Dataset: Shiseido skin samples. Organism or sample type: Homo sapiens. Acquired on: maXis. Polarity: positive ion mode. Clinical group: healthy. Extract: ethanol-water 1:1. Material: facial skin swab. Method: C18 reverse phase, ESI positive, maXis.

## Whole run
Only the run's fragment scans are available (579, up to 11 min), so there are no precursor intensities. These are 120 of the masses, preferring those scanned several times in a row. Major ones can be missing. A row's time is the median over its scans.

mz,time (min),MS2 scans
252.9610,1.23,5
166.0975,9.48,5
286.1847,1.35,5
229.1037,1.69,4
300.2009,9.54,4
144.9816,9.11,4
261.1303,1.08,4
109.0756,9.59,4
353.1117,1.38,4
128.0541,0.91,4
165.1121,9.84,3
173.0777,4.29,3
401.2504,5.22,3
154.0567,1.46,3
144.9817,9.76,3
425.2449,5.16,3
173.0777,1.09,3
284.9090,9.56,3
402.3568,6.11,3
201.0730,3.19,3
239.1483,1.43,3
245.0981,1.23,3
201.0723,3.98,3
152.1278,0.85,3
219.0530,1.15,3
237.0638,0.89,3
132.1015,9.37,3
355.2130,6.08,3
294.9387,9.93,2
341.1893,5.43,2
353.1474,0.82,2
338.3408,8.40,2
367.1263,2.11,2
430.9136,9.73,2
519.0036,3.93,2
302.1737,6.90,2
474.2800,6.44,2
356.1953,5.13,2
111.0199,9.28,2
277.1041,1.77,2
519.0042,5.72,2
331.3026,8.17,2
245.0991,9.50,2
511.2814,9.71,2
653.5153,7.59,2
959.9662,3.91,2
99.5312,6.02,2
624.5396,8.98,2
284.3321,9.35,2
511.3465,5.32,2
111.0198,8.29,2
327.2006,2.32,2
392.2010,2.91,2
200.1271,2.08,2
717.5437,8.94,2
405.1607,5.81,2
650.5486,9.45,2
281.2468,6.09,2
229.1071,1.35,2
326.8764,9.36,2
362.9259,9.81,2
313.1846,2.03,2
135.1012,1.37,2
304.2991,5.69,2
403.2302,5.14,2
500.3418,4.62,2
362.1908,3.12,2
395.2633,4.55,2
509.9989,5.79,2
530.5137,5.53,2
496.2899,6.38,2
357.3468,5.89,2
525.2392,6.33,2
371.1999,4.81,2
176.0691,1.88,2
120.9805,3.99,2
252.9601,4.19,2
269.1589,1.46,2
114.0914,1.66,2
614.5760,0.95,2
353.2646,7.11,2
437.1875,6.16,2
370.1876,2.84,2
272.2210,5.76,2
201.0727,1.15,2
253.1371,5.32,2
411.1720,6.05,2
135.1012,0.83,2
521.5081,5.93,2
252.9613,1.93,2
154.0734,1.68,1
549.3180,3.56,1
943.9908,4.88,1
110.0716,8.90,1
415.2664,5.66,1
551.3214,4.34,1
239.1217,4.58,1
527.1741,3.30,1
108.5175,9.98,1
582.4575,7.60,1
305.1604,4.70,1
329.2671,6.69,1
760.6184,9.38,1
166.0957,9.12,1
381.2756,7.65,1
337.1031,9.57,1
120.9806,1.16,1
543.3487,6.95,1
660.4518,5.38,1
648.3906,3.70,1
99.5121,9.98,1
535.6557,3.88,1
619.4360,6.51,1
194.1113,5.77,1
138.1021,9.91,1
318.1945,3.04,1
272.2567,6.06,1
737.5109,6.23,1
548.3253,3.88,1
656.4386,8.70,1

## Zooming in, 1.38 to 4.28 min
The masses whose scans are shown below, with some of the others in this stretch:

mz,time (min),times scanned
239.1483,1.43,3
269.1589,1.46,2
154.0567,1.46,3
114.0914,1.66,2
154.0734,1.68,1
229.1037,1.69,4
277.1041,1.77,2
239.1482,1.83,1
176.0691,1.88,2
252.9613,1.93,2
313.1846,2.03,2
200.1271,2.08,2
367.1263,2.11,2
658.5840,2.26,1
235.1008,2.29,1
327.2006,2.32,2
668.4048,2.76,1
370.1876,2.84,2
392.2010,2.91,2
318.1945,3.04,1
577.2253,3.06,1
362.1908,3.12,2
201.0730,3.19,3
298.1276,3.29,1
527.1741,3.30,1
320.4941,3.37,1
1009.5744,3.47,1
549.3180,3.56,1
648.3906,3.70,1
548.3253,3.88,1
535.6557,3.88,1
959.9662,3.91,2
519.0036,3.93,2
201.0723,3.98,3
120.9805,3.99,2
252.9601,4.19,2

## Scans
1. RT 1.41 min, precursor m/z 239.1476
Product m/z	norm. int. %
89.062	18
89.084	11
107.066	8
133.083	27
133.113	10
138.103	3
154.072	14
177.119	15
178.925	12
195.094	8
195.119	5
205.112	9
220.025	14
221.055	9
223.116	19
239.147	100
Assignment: Ion formula C10H23O6+; adduct and structure open. This scan alone may not settle the call.

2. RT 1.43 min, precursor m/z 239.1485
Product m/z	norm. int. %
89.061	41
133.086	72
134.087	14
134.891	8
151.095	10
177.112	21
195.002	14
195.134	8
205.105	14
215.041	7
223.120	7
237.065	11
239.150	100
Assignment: Likely pentaethylene glycol, OCCOCCOCCOCCOCCO (C10H22O6, [M+H]+). Confidence 0.86. Likely class: Organooxygen compounds. This scan alone may not settle the call.
Structure candidates for C10H22O6 [M+H]+, most likely first:
  pentaethylene glycol, OCCOCCOCCOCCOCCO 0.86
  not listed 0.14

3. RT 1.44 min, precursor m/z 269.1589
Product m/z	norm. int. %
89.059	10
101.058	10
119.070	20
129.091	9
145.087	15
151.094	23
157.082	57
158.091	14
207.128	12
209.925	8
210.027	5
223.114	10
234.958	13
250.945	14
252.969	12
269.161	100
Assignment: Ion formula C11H25O7+; adduct and structure open. This scan alone may not settle the call.

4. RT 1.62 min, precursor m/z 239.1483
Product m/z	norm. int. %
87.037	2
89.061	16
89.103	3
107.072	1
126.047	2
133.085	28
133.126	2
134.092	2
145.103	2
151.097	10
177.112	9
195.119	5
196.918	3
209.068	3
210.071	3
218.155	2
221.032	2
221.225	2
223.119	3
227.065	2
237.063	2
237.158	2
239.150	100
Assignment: Likely pentaethylene glycol, OCCOCCOCCOCCOCCO (C10H22O6, [M+H]+). Confidence 0.85. Likely class: Organooxygen compounds. This scan alone may not settle the call.
Structure candidates for C10H22O6 [M+H]+, most likely first:
  pentaethylene glycol, OCCOCCOCCOCCOCCO 0.85
  not listed 0.15

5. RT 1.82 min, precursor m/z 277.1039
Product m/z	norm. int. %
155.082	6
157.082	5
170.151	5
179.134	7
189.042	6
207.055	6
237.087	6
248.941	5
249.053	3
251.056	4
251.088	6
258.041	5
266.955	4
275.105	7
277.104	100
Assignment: Tentative composition C10H22KO6+. Another ion of the same compound would help confirm this.

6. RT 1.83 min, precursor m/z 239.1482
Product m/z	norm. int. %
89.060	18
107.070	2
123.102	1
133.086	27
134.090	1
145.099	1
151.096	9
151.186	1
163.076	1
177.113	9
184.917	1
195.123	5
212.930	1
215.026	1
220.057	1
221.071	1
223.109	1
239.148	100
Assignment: Assigned ions: 133.086 C6H13O3+, 89.060 C4H9O2+. Likely pentaethylene glycol, OCCOCCOCCOCCOCCO (C10H22O6, [M+H]+). Confidence 0.87. Likely class: Organooxygen compounds.
Structure candidates for C10H22O6 [M+H]+, most likely first:
  pentaethylene glycol, OCCOCCOCCOCCOCCO 0.87
  not listed 0.13

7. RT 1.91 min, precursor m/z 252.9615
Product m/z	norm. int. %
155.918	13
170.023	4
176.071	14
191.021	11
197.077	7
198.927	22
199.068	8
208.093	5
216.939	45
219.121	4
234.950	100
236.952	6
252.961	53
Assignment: Likely inorganic or metal-containing ion. Confidence 0.80.

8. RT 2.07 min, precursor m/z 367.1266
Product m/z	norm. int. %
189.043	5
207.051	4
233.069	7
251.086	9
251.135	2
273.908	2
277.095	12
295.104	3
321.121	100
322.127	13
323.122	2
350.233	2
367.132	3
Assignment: Precursor loses CH2O2 to 321.121. Ranked ion formulas (unconfirmed): C18H18F3N2O3+, score 0.20.

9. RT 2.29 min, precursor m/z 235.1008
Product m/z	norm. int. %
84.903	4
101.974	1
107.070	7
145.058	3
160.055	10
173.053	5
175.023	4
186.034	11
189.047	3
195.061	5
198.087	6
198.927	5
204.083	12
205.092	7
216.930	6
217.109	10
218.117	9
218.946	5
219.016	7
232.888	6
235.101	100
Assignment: Precursor loses CH2O to 205.092. Small ions: 107.070 C4H11O3+.

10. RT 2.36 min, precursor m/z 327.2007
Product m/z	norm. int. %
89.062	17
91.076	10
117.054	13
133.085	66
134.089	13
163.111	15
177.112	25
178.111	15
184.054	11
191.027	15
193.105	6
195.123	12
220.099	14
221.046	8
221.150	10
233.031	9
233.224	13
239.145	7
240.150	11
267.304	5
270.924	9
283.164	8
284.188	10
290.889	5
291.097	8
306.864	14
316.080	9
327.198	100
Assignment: Fragments: 177.112 C8H17O4+, 133.085 C6H13O3+. Tentatively heptaethylene glycol, OCCOCCOCCOCCOCCOCCOCCO (C14H30O8, [M+H]+).

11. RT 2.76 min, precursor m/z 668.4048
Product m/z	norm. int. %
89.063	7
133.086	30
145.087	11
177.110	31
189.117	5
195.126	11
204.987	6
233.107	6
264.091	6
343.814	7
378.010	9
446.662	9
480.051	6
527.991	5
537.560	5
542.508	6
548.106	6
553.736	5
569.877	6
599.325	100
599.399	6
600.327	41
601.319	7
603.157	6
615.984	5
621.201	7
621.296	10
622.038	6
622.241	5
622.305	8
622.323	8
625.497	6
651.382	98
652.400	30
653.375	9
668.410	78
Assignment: Precursor loses NH3 to 651.382. Ranked ion formulas (unconfirmed): C35H58NO11+, score 0.17.

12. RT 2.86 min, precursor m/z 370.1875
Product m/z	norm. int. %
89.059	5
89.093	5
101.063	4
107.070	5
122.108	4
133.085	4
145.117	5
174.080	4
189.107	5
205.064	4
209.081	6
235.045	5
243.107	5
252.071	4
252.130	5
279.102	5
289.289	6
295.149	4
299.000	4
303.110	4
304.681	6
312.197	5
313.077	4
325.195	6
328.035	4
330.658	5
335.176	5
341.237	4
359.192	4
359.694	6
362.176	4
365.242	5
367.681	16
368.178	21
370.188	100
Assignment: Small ions: 107.070 C4H11O3+, 89.059 C4H9O2+. Often a marker: 89.059 (polyethylene glycol unit); isomers are possible.

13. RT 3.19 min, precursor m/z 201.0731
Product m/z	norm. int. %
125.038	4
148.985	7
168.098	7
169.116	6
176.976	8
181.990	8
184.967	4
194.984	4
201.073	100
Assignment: Likely inorganic or metal-containing ion. This scan alone may not settle the call. Confidence 0.75.

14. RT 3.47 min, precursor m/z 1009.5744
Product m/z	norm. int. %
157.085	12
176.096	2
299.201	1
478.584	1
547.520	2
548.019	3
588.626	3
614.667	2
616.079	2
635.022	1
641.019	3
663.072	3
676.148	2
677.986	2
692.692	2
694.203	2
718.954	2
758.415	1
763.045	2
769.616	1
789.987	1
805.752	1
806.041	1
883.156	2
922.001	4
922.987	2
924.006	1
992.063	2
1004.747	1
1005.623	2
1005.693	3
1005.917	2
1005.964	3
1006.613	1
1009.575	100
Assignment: Tentative composition C42H89O26+. Another ion of the same compound would help confirm this.

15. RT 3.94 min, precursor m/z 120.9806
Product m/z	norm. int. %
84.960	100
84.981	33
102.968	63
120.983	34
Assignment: Probably not a sample metabolite as such: calcium adduct ion, CaCH5O4+. This scan alone may not settle the call. Confidence 0.78.

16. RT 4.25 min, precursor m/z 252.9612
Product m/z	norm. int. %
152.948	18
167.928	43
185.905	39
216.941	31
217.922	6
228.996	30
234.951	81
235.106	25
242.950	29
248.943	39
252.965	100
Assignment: Likely inorganic or metal-containing ion. This scan alone may not settle the call. Confidence 0.78.

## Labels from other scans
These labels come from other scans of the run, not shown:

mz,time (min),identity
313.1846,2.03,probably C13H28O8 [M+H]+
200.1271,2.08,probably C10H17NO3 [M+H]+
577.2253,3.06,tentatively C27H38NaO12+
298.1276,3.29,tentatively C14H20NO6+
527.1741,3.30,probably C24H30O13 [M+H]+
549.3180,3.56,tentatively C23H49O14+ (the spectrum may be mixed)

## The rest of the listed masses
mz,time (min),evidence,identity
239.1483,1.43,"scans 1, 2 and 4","likely pentaethylene glycol, C10H22O6 [M+H]+, usually a lab contaminant"
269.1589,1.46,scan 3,probably C11H25O7+
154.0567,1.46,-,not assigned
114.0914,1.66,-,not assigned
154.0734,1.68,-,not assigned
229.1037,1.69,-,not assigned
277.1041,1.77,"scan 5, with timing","probably [M+K]+ of the molecule that gives 239.1482 (likely pentaethylene glycol), usually a lab contaminant"
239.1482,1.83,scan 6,"likely pentaethylene glycol, C10H22O6 [M+H]+, usually a lab contaminant"
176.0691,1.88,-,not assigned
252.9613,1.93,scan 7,probably an inorganic or metal-containing ion
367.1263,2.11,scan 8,not assigned
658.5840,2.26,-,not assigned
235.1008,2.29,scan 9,not assigned
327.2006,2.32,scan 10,"tentatively heptaethylene glycol, C14H30O8 [M+H]+, usually a lab contaminant"
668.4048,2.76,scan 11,not assigned
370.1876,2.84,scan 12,not assigned
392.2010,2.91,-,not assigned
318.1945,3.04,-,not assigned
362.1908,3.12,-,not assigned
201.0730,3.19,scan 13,probably an inorganic or metal-containing ion
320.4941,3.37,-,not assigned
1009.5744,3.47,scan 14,tentatively C42H89O26+
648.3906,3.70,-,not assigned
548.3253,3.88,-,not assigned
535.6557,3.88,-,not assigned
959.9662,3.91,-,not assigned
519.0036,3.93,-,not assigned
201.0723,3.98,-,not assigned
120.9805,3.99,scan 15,probably a calcium adduct ion
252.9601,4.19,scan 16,probably an inorganic or metal-containing ion

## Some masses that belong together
- At 1.83 min, 2 masses probably come from one molecule, likely pentaethylene glycol (C10H22O6), usually a lab contaminant: 239.1482 [M+H]+ and 277.1041 [M+K]+.